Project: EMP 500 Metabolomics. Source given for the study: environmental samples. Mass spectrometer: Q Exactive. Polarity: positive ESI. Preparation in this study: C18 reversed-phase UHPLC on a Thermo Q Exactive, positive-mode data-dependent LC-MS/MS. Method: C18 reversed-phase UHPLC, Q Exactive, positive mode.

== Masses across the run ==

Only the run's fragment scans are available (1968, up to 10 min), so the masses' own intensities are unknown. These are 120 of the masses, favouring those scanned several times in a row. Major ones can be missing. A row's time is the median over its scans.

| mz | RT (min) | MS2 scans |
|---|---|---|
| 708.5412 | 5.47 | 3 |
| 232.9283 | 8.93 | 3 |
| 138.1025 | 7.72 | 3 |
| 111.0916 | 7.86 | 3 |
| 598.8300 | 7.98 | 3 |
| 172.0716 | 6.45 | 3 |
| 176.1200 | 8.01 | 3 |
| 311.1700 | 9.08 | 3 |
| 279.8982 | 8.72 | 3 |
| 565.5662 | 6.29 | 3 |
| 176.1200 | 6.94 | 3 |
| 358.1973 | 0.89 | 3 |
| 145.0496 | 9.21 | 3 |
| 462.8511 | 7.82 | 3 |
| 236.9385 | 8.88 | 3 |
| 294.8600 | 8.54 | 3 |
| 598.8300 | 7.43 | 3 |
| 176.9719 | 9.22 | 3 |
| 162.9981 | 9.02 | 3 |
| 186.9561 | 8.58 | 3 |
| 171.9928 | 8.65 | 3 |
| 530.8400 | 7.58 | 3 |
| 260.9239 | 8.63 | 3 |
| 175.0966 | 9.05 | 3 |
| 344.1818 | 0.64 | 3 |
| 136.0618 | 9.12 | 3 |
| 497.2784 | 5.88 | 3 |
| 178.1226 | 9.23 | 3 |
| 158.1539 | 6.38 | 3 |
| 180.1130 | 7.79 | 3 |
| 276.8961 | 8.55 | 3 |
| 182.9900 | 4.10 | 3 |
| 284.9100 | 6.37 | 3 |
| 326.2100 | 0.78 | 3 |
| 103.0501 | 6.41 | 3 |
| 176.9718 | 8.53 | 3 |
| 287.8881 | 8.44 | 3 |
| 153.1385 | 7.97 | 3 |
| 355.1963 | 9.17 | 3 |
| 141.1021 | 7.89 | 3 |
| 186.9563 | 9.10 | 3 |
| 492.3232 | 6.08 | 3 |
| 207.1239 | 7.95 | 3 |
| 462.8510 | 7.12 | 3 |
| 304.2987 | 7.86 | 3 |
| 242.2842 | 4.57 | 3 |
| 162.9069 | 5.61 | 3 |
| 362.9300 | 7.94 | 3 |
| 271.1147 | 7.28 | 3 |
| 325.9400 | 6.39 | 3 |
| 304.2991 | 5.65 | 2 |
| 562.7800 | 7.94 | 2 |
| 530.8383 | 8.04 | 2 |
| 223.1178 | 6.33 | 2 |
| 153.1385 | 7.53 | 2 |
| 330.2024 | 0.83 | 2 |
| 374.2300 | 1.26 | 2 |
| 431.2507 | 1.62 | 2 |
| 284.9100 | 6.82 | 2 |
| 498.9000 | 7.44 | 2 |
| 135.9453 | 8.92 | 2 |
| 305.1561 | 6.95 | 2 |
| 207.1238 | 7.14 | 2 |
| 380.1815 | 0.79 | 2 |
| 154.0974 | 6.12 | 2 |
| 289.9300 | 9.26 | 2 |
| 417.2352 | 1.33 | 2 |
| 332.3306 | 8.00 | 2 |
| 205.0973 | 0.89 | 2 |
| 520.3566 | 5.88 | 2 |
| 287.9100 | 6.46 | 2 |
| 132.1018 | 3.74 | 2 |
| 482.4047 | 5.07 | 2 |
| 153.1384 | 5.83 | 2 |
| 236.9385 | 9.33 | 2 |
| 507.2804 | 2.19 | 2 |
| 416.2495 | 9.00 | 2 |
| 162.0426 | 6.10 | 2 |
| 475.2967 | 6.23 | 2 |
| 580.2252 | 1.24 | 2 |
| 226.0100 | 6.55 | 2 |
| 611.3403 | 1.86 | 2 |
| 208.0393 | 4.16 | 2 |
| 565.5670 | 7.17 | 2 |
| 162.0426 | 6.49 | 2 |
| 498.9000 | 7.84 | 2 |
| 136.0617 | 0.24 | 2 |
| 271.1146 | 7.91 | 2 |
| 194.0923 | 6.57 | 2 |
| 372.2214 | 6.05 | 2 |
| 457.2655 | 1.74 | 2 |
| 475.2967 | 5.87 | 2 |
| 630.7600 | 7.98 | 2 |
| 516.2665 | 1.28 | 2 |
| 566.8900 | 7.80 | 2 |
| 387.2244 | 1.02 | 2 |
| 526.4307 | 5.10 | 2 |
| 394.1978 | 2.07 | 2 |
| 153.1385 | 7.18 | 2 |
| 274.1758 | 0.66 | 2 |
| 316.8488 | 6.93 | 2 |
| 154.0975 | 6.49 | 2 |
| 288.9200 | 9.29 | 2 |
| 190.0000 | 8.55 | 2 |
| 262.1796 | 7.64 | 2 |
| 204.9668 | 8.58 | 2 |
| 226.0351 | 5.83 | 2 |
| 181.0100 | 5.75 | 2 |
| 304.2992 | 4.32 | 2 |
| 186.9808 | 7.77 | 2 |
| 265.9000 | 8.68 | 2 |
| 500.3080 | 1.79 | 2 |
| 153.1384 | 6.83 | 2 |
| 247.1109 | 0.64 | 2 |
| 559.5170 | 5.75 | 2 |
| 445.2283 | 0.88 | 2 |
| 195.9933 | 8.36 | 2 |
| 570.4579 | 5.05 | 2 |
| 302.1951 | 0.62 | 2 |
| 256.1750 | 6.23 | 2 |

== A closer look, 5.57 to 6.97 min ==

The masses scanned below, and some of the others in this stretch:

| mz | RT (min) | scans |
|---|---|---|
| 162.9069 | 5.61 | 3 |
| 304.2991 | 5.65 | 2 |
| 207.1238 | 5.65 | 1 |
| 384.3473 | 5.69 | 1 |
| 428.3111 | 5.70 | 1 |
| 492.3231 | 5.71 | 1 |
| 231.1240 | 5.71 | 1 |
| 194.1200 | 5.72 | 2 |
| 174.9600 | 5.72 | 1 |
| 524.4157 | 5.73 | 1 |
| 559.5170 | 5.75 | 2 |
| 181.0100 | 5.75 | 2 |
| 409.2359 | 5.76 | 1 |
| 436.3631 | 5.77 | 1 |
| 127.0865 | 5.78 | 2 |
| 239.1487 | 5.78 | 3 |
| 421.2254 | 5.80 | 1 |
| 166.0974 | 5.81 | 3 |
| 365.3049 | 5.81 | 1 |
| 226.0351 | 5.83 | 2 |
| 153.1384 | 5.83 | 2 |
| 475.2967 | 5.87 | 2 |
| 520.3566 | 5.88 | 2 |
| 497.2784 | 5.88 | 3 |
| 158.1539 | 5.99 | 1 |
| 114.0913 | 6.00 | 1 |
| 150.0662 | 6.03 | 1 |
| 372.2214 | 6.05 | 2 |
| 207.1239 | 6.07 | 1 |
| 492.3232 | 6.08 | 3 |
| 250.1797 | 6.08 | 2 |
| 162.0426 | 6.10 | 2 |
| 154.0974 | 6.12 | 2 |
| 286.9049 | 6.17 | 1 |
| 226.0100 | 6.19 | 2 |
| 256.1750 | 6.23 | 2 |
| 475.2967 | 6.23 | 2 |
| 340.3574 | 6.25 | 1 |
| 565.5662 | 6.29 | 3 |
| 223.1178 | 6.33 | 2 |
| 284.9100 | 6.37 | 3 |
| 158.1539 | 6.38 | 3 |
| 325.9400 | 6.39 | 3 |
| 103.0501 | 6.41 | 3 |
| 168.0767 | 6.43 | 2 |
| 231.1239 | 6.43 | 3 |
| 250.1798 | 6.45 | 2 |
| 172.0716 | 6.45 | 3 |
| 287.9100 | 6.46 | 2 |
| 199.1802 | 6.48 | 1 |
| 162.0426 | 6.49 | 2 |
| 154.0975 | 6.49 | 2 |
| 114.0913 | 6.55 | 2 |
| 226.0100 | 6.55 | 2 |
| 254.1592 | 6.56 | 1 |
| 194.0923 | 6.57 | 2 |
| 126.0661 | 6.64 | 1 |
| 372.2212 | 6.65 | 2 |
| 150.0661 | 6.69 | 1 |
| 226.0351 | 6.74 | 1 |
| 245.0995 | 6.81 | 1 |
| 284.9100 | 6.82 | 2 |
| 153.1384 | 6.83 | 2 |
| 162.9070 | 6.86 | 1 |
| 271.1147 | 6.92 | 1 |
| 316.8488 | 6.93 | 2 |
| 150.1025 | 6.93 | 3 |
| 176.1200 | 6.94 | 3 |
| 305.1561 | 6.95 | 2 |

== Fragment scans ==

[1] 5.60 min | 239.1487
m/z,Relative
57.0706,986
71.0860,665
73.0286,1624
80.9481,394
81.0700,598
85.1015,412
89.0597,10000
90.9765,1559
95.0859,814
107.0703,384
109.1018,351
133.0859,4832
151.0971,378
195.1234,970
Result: Tentatively pentaethylene glycol, OCCOCCOCCOCCOCCO or a related isomer (C10H22O6, [M+H]+).
Peak assignments:
  57.0706 = C4H9+
  71.0860 = C5H11+
  73.0286 = C3H5O2+
  81.0700 = C6H9+
  85.1015 = C6H13+
  89.0597 = C4H9O2+
  95.0859 = C7H11+
  133.0859 = C6H13O3+
  195.1234 = C8H19O5+ (C2H4O lost)
Structure candidates for C10H22O6 [M+H]+, most likely first:
  pentaethylene glycol, OCCOCCOCCOCCOCCO 20%
  something else 80%

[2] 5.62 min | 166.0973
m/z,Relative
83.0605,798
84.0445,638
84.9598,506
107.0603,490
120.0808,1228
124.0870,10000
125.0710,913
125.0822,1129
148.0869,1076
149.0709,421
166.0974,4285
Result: Ion formula C8H12N3O+; adduct and structure open.
Peak assignments:
  83.0605 = C4H7N2+ (C4H5NO lost)
  84.0445 = C4H6NO+ (C4H6N2 lost)
  107.0603 = C6H7N2+ (C2H5NO lost)
  124.0870 = C6H10N3+ (C2H2O lost)
  125.0710 = C6H9N2O+ (C2H3N lost)
  148.0869 = C8H10N3+ (H2O lost)
  149.0709 = C8H9N2O+ (NH3 lost)
  166.0974 = C8H12N3O+ precursor

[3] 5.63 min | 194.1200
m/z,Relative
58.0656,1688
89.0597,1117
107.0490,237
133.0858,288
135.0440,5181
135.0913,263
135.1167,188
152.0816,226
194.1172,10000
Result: C11H16NO2+; most likely C11H15NO2 as [M+H]+. No structure assigned.
Peak assignments:
  58.0656 = C3H8N+
  107.0490 = C7H7O+ (C4H9NO lost)
  135.0440 = C8H7O2+ (C3H9N lost)
  194.1172 = C11H16NO2+ precursor

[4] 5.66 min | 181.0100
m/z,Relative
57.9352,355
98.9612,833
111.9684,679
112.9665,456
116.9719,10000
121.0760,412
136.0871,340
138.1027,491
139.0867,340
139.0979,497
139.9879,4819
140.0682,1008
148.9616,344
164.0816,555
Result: Likely inorganic or metal-containing ion. This scan alone may not settle the call.

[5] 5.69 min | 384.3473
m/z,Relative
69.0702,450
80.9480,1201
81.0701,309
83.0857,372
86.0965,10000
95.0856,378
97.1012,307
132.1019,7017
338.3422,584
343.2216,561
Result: C23H46NO3+; most likely C23H45NO3 as [M+H]+. No structure assigned. Likely class: Carboxylic acids and derivatives.
Peak assignments:
  69.0702 = C5H9+
  86.0965 = C5H12N+
  132.1019 = C6H14NO2+
  338.3422 = C22H44NO+ (CH2O2 lost)

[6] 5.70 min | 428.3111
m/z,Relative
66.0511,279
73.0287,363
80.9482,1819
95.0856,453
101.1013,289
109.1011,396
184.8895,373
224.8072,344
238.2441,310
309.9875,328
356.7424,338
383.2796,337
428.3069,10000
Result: Comes out with scan 5, and the two masses fit one molecule, C23H45NO3, as [M+H]+ there and [M+2Na-H]+ here. Without that clue: By mass alone: 109.1011 C8H13+, 95.0856 C7H11+, 73.0287 C3H5O2+.

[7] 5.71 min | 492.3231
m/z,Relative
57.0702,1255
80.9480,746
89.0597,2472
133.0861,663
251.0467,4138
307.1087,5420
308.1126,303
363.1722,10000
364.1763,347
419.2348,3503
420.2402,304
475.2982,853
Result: Tentatively bis(2,4-ditert-butylphenyl) hydrogen phosphate, CC(C)(C)c1ccc(OP(=O)(O)Oc2ccc(C(C)(C)C)cc2C(C)(C)C)c(C(C)(C)C)c1 (C28H43O4P, [M+NH4]+). Likely class: Organic phosphoric acids and derivatives.
Peak assignments:
  57.0702 = C4H9+
  251.0467 = C12H12O4P+
  307.1087 = C16H20O4P+
  363.1722 = C20H28O4P+
  419.2348 = C24H36O4P+ (C4H11N lost)
  475.2982 = C28H44O4P+ (NH3 lost)
Structure candidates for C28H43O4P [M+NH4]+, most likely first:
  bis(2,4-ditert-butylphenyl) hydrogen phosphate, CC(C)(C)c1ccc(OP(=O)(O)Oc2ccc(C(C)(C)C)cc2C(C)(C)C)c(C(C)(C)C)c1 63%
  bis(2,6-ditert-butylphenyl) hydrogen phosphate, CC(C)(C)c1cccc(C(C)(C)C)c1OP(=O)(O)Oc1c(C(C)(C)C)cccc1C(C)(C)C 4%
  bis(3,5-ditert-butylphenyl) hydrogen phosphate, CC(C)(C)c1cc(OP(=O)(O)Oc2cc(C(C)(C)C)cc(C(C)(C)C)c2)cc(C(C)(C)C)c1 3%
  something else 30%

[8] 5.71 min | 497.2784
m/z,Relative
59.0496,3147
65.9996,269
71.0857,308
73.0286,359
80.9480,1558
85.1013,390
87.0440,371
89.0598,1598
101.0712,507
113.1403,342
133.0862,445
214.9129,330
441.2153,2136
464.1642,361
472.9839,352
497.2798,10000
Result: Tentatively Cc1c(C)c(S(=O)(=O)NC(N)=NCCCC(N)C(=O)OC(C)(C)C)c(C)c2c1OC(C)(C)CC2 (C24H40N4O5S, [M+H]+). This scan alone may not settle the call.
Peak assignments:
  59.0496 = C3H7O+
  71.0857 = C5H11+
  73.0286 = C3H5O2+
  85.1013 = C6H13+
  87.0440 = C4H7O2+
  101.0712 = C4H9N2O+
  441.2153 = C20H33N4O5S+ (C4H8 lost)
  497.2798 = C24H41N4O5S+ precursor
Structure candidates for C24H40N4O5S [M+H]+, most likely first:
  Cc1c(C)c(S(=O)(=O)NC(N)=NCCCC(N)C(=O)OC(C)(C)C)c(C)c2c1OC(C)(C)CC2 57%
  something else 43%

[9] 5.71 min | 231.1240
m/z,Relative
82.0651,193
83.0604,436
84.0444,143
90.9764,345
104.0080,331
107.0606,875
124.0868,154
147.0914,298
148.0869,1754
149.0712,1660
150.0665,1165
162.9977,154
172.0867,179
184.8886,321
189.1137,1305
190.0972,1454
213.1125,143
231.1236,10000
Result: Ion formula C12H15N4O+; adduct and structure open.
Peak assignments:
  82.0651 = C5H8N+
  83.0604 = C4H7N2+
  84.0444 = C4H6NO+
  107.0606 = C6H7N2+
  124.0868 = C6H10N3+
  147.0914 = C9H11N2+ (C3H4N2O lost)
  148.0869 = C8H10N3+ (C4H5NO lost)
  149.0712 = C8H9N2O+ (C4H6N2 lost)
  150.0665 = C7H8N3O+ (C5H7N lost)
  172.0867 = C10H10N3+ (C2H5NO lost)
  189.1137 = C10H13N4+ (C2H2O lost)
  190.0972 = C10H12N3O+ (C2H3N lost)
  213.1125 = C12H13N4+ (H2O lost)
  231.1236 = C12H15N4O+ precursor

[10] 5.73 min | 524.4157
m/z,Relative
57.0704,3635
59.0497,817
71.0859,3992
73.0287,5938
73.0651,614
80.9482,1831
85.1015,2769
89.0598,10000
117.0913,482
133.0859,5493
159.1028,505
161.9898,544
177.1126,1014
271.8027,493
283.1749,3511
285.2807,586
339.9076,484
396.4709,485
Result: C27H58NO8+; most likely C27H54O8 as [M+NH4]+. No structure assigned. Likely class: Carboxylic acids and derivatives.
Peak assignments:
  57.0704 = C4H9+
  59.0497 = C3H7O+
  71.0859 = C5H11+
  73.0287 = C3H5O2+
  73.0651 = C4H9O+
  85.1015 = C6H13+
  117.0913 = C6H13O2+
  283.1749 = C12H27O7+
Structure candidates for C27H54O8 [M+NH4]+, most likely first:
  CCCCCCCCCCCCCCOCCOCCOCCOCCOCCOCCOC=O (in silico) 14%
  something else 86%

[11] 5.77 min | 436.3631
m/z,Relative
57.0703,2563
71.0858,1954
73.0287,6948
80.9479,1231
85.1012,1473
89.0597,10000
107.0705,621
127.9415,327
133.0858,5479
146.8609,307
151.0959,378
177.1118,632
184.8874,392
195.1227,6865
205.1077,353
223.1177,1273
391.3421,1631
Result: C23H50NO6+; most likely C23H46O6 as [M+NH4]+. No structure assigned. Likely class: Carboxylic acids and derivatives.
Peak assignments:
  57.0703 = C4H9+
  71.0858 = C5H11+
  73.0287 = C3H5O2+
  85.1012 = C6H13+
  107.0705 = C4H11O3+
  195.1227 = C8H19O5+
  223.1177 = C9H19O6+
  391.3421 = C22H47O5+ (CH3NO lost)
Structure candidates for C23H46O6 [M+NH4]+, most likely first:
  CCCCCCCCCCCCCCOCCOCCOCCOCCOC=O (in silico) 21%
  something else 79%

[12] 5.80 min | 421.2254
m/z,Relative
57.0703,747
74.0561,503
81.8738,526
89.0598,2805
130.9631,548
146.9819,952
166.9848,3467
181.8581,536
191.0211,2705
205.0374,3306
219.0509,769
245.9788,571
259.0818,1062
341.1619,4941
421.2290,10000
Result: By mass alone: 89.0598 C4H9O2+, 57.0703 C4H9+. Often a marker: 89.0598 (polyethylene glycol unit); isomers are possible.

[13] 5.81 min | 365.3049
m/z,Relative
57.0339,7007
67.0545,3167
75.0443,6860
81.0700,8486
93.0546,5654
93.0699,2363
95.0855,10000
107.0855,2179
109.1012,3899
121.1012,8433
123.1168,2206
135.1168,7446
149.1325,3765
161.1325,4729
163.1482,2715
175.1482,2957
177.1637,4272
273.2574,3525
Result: Ion formula C23H41O3+; adduct and structure open.
Peak assignments:
  57.0339 = C3H5O+
  67.0545 = C5H7+
  75.0443 = C3H7O2+
  81.0700 = C6H9+
  93.0546 = C3H9O3+
  93.0699 = C7H9+
  95.0855 = C7H11+
  107.0855 = C8H11+
  109.1012 = C8H13+
  121.1012 = C9H13+
  123.1168 = C9H15+
  135.1168 = C10H15+
  149.1325 = C11H17+
  161.1325 = C12H17+
  163.1482 = C12H19+
  175.1482 = C13H19+
  177.1637 = C13H21+
  273.2574 = C20H33+ (C3H8O3 lost)

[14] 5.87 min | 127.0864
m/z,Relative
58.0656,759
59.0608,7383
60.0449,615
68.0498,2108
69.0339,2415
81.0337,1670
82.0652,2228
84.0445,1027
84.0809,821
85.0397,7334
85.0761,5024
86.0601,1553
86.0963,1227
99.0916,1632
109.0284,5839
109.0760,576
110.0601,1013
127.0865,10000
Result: C6H11N2O+; most likely C6H10N2O as [M+H]+. No structure assigned.
Peak assignments:
  58.0656 = C3H8N+ (C3H3NO lost)
  59.0608 = C2H7N2+ (C4H4O lost)
  60.0449 = C2H6NO+ (C4H5N lost)
  68.0498 = C4H6N+ (C2H5NO lost)
  69.0339 = C4H5O+ (C2H6N2 lost)
  81.0337 = C5H5O+ (CH6N2 lost)
  82.0652 = C5H8N+ (CH3NO lost)
  84.0445 = C4H6NO+ (C2H5N lost)
  84.0809 = C5H10N+ (HNCO lost)
  85.0397 = C3H5N2O+ (C3H6 lost)
  85.0761 = C4H9N2+ (C2H2O lost)
  86.0601 = C4H8NO+ (C2H3N lost)
  99.0916 = C5H11N2+ (CO lost)
  109.0760 = C6H9N2+ (H2O lost)
  110.0601 = C6H8NO+ (NH3 lost)
  127.0865 = C6H11N2O+ precursor
Structure candidates for C6H10N2O [M+H]+, most likely first:
  2,4-dimethyl-4,5-dihydro-1H-pyrimidin-6-one, CC1=NC(C)CC(=O)N1 51%
  2,5-dimethyl-4,5-dihydro-1H-pyrimidin-6-one, CC1=NCC(C)C(=O)N1 12%
  2-methyl-1,4,5,6-tetrahydro-1,3-diazepin-7-one, CC1=NCCCC(=O)N1 5%
  something else 32%

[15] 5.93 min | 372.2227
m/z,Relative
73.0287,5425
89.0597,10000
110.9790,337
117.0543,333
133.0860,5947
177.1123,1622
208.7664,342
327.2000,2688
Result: C15H34NO9+; most likely C15H30O9 as [M+NH4]+. No structure assigned. Likely class: Carboxylic acids and derivatives.
Peak assignments:
  73.0287 = C3H5O2+
  89.0597 = C4H9O2+
  133.0860 = C6H13O3+
  177.1123 = C8H17O4+
  327.2000 = C14H31O8+ (CH3NO lost)
Structure candidates for C15H30O9 [M+NH4]+, most likely first:
  O=COCCOCCOCCOCCOCCOCCOCCO (in silico) 22%
  O=C(O)CCOCCOCCOCCOCCOCCOCCO 5%
  something else 73%

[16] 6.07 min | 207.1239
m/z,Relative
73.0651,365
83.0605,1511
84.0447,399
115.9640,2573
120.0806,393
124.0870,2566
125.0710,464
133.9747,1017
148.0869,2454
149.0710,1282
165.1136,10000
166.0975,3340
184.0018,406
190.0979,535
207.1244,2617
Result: Ion formula C10H15N4O+; adduct and structure open.
Peak assignments:
  83.0605 = C4H7N2+
  124.0870 = C6H10N3+ (C4H5NO lost)
  125.0710 = C6H9N2O+ (C4H6N2 lost)
  148.0869 = C8H10N3+ (C2H5NO lost)
  149.0710 = C8H9N2O+ (C2H6N2 lost)
  165.1136 = C8H13N4+ (C2H2O lost)
  166.0975 = C8H12N3O+ (C2H3N lost)
  190.0979 = C10H12N3O+ (NH3 lost)
  207.1244 = C10H15N4O+ precursor

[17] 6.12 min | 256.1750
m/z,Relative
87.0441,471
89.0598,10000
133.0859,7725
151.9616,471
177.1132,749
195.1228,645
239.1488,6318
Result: Best structure, with high confidence: pentaethylene glycol, OCCOCCOCCOCCOCCO (C10H22O6, [M+NH4]+). Likely class: Organooxygen compounds.
Peak assignments:
  87.0441 = C4H7O2+
  89.0598 = C4H9O2+
  133.0859 = C6H13O3+
  177.1132 = C8H17O4+
  195.1228 = C8H19O5+ (C2H7NO lost)
  239.1488 = C10H23O6+ (NH3 lost)
Structure candidates for C10H22O6 [M+NH4]+, most likely first:
  pentaethylene glycol, OCCOCCOCCOCCOCCO 91%
  something else 9%

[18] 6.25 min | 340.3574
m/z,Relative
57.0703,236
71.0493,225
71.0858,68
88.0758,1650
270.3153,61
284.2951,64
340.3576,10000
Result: C22H46NO+; most likely C22H45NO as [M+H]+. No structure assigned.
Peak assignments:
  57.0703 = C4H9+
  71.0493 = C4H7O+
  71.0858 = C5H11+
  88.0758 = C4H10NO+
  340.3576 = C22H46NO+ precursor
Structure candidates for C22H45NO [M+H]+, most likely first:
  N-octadecylbutanamide, CCCCCCCCCCCCCCCCCCNC(=O)CCC 47%
  2-methyl-N-octadecylpropanamide, CCCCCCCCCCCCCCCCCCNC(=O)C(C)C 4%
  something else 49%

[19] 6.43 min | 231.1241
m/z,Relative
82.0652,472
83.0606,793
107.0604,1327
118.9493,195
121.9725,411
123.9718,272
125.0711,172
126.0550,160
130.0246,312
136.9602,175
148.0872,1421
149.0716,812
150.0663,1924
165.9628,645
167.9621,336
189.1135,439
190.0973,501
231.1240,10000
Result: C12H15N4O+; most likely C12H14N4O as [M+H]+. No structure assigned.
Peak assignments:
  82.0652 = C5H8N+
  83.0606 = C4H7N2+
  107.0604 = C6H7N2+
  125.0711 = C6H9N2O+
  148.0872 = C8H10N3+ (C4H5NO lost)
  149.0716 = C8H9N2O+ (C4H6N2 lost)
  150.0663 = C7H8N3O+ (C5H7N lost)
  189.1135 = C10H13N4+ (C2H2O lost)
  190.0973 = C10H12N3O+ (C2H3N lost)
  231.1240 = C12H15N4O+ precursor
Structure candidates for C12H14N4O [M+H]+, most likely first:
  Cc1cc(-n2c(C)nc(C)cc2=O)nc(C)n1 (in silico) 6%
  Cc1cc(N2N=C(C3CC3)CC2=O)nc(C)n1 4%
  something else 90%

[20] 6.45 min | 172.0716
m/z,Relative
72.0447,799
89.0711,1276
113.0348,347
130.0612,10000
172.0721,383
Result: C6H10N3O3+; most likely C6H9N3O3 as [M+H]+. No structure assigned.
Peak assignments:
  72.0447 = C3H6NO+
  89.0711 = C3H9N2O+ (C3HNO2 lost)
  130.0612 = C4H8N3O2+ (C2H2O lost)
  172.0721 = C6H10N3O3+ precursor

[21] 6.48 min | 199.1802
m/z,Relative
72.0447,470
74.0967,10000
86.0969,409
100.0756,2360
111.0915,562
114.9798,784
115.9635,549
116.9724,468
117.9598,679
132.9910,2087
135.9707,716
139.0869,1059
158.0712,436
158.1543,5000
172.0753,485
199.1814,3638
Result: Ion formula C11H23N2O+; adduct and structure open.
Peak assignments:
  72.0447 = C3H6NO+
  74.0967 = C4H12N+
  86.0969 = C5H12N+
  100.0756 = C5H10NO+ (C6H13N lost)
  111.0915 = C6H11N2+ (C5H12O lost)
  158.1543 = C9H20NO+ (C2H3N lost)
  199.1814 = C11H23N2O+ precursor

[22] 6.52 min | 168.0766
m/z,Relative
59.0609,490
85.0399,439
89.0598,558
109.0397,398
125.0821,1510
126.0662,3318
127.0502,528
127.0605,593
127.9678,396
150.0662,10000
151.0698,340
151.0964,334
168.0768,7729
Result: C7H10N3O2+; most likely C7H9N3O2 as [M+H]+. No structure assigned.
Peak assignments:
  59.0609 = C2H7N2+
  85.0399 = C3H5N2O+ (C4H5NO lost)
  126.0662 = C5H8N3O+ (C2H2O lost)
  127.0502 = C5H7N2O2+ (C2H3N lost)
  150.0662 = C7H8N3O+ (H2O lost)
  168.0768 = C7H10N3O2+ precursor
Structure candidates for C7H9N3O2 [M+H]+, most likely first:
  N-(6-methoxypyrimidin-4-yl)acetamide, COc1cc(NC(C)=O)ncn1 6%
  CC(=O)c1c(N)nc(C)[nH]c1=O (in silico) 4%
  N-(2-methyl-6-oxo-1H-pyrimidin-4-yl)acetamide, CC(=O)Nc1cc(=O)[nH]c(C)n1 (in silico) 3%
  something else 87%

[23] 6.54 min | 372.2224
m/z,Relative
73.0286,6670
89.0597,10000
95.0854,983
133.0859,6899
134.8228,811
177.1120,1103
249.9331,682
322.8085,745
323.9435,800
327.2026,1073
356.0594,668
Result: C15H34NO9+; most likely C15H30O9 as [M+NH4]+. No structure assigned. Likely class: Carboxylic acids and derivatives.
Peak assignments:
  73.0286 = C3H5O2+
  89.0597 = C4H9O2+
  95.0854 = C7H11+
  133.0859 = C6H13O3+
  177.1120 = C8H17O4+
  327.2026 = C14H31O8+ (CH3NO lost)
Structure candidates for C15H30O9 [M+NH4]+, most likely first:
  O=COCCOCCOCCOCCOCCOCCOCCO (in silico) 22%
  O=C(O)CCOCCOCCOCCOCCOCCOCCO 5%
  something else 73%

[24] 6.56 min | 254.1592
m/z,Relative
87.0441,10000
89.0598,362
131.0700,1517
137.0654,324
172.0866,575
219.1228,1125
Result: C10H24NO6+; most likely C10H20O6 as [M+NH4]+. No structure assigned.
Peak assignments:
  87.0441 = C4H7O2+
  131.0700 = C6H11O3+
  219.1228 = C10H19O5+ (H2O + NH3 lost)
Structure candidates for C10H20O6 [M+NH4]+, most likely first:
  O=CCOCCOCCOCCOCCO 7%
  2-[2-[2-(2-hydroxyethoxy)ethoxy]ethoxy]ethyl acetate, CC(=O)OCCOCCOCCOCCO (in silico) 3%
  something else 90%

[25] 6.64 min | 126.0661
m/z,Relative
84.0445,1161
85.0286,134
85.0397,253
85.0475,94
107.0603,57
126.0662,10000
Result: C5H8N3O+; most likely C5H7N3O as [M+H]+. No structure assigned. Likely class: Diazines.
Peak assignments:
  84.0445 = C4H6NO+ (CH2N2 lost)
  85.0397 = C3H5N2O+ (C2H3N lost)
  126.0662 = C5H8N3O+ precursor
Structure candidates for C5H7N3O [M+H]+, most likely first:
  2-amino-4-hydroxy-6-methylpyrimidine, Cc1cc(O)nc(N)n1 40%
  something else 60%

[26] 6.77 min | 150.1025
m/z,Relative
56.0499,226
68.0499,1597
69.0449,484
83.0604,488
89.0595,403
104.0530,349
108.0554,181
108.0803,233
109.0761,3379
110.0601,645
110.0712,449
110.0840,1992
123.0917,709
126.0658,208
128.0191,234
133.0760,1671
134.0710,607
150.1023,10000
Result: Ion formula C8H12N3+; adduct and structure open.
Peak assignments:
  56.0499 = C3H6N+ (C5H6N2 lost)
  68.0499 = C4H6N+ (C4H6N2 lost)
  69.0449 = C3H5N2+ (C5H7N lost)
  83.0604 = C4H7N2+ (C4H5N lost)
  108.0554 = C5H6N3+ (C3H6 lost)
  108.0803 = C7H10N+ (CH2N2 lost)
  109.0761 = C6H9N2+ (C2H3N lost)
  110.0712 = C5H8N3+ (C3H4 lost)
  123.0917 = C7H11N2+ (HCN lost)
  133.0760 = C8H9N2+ (NH3 lost)
  134.0710 = C7H8N3+ (CH4 lost)
  150.1023 = C8H12N3+ precursor

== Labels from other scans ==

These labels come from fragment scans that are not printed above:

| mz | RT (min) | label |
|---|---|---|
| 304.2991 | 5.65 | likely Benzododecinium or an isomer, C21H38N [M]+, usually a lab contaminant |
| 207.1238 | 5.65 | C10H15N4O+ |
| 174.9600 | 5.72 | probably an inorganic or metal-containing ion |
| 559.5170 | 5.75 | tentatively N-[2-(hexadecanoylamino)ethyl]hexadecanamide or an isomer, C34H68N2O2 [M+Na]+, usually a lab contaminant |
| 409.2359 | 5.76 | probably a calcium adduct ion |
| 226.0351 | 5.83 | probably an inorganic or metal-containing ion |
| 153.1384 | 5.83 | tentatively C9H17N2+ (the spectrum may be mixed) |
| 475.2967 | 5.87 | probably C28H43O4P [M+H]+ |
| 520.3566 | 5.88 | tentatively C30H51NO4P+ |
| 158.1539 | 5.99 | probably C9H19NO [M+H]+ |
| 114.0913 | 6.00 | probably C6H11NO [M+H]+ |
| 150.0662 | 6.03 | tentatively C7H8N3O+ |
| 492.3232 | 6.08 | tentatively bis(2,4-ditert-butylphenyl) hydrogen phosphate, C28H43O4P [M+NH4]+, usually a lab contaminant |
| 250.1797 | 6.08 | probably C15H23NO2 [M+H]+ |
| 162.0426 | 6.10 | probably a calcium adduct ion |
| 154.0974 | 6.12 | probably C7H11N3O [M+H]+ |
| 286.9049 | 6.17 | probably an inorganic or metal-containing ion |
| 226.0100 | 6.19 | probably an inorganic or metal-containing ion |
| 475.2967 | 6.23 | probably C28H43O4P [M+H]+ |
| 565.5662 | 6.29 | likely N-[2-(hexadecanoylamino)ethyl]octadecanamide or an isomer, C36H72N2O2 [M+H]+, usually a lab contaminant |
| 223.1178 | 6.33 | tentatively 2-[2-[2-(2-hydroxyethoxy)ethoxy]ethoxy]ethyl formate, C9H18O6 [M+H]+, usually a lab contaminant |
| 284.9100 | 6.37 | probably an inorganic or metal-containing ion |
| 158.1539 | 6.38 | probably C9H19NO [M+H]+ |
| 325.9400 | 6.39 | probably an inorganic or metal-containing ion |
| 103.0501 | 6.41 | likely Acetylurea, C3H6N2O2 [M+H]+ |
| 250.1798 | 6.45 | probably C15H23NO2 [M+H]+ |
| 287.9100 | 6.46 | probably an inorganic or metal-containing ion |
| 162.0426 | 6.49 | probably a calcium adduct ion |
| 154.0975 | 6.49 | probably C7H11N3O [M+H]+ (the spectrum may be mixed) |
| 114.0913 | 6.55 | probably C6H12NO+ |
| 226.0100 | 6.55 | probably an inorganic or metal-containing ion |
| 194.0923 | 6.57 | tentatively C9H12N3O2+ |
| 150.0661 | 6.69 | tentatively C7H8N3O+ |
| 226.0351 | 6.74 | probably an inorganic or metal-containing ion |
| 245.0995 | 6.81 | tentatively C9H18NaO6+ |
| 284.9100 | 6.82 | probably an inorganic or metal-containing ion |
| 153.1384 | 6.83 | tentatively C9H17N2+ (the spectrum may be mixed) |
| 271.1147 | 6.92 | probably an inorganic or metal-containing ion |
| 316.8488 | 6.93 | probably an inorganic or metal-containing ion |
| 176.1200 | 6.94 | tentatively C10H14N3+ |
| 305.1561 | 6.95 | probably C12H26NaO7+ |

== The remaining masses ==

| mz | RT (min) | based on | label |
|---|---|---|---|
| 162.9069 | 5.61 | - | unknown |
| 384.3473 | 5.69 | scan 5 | probably C23H45NO3 [M+H]+ |
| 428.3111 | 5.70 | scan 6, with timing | probably [M+2Na-H]+ of the molecule that gives 384.3473 (C23H45NO3) |
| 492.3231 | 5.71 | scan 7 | tentatively bis(2,4-ditert-butylphenyl) hydrogen phosphate, C28H43O4P [M+NH4]+, usually a lab contaminant |
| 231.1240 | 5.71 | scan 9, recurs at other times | C12H15N4O+ (perhaps background, or a peak's tail) |
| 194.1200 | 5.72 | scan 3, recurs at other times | probably C11H15NO2 [M+H]+ (perhaps background, or a peak's tail) |
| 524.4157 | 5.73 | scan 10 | probably C27H54O8 [M+NH4]+ |
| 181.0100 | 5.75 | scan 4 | probably an inorganic or metal-containing ion |
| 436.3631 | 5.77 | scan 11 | probably C23H46O6 [M+NH4]+ |
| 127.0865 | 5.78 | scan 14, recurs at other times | probably C6H10N2O [M+H]+ (perhaps background, or a peak's tail) |
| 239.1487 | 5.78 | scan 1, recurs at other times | tentatively pentaethylene glycol or an isomer, C10H22O6 [M+H]+, usually a lab contaminant (perhaps background, or a peak's tail) |
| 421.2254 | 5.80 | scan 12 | unknown |
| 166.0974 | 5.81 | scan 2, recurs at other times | C8H12N3O+ (perhaps background, or a peak's tail) |
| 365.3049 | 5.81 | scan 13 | C23H41O3+ |
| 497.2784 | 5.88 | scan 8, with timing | tentatively Cc1c(C)c(S(=O)(=O)NC(N)=NCCCC(N)C(=O)OC(C)(C)C)c(C)c2c1OC(C)(C)CC2, C24H40N4O5S [M+H]+, though it may just be [M+Na]+ of the molecule that gives 475.2967 (C28H43O4P) |
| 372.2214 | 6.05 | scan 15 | probably C15H30O9 [M+NH4]+ |
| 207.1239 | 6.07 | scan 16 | C10H15N4O+ |
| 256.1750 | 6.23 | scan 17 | pentaethylene glycol, C10H22O6 [M+NH4]+, usually a lab contaminant |
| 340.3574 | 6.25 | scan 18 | probably C22H45NO [M+H]+ |
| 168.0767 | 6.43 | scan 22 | probably C7H9N3O2 [M+H]+ |
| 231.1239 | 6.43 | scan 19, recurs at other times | probably C12H14N4O [M+H]+ (perhaps background, or a peak's tail) |
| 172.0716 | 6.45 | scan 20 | probably C6H9N3O3 [M+H]+ |
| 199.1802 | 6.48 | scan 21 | C11H23N2O+ |
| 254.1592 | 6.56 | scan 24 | probably C10H20O6 [M+NH4]+ |
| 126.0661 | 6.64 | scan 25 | probably C5H7N3O [M+H]+ |
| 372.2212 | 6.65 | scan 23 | probably C15H30O9 [M+NH4]+ |
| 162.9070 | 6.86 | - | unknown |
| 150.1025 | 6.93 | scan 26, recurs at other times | C8H12N3+ (perhaps background, or a peak's tail) |

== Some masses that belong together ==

- At 5.69 min, 2 masses probably come from one molecule, C23H45NO3: 384.3473 [M+H]+ and 428.3111 [M+2Na-H]+.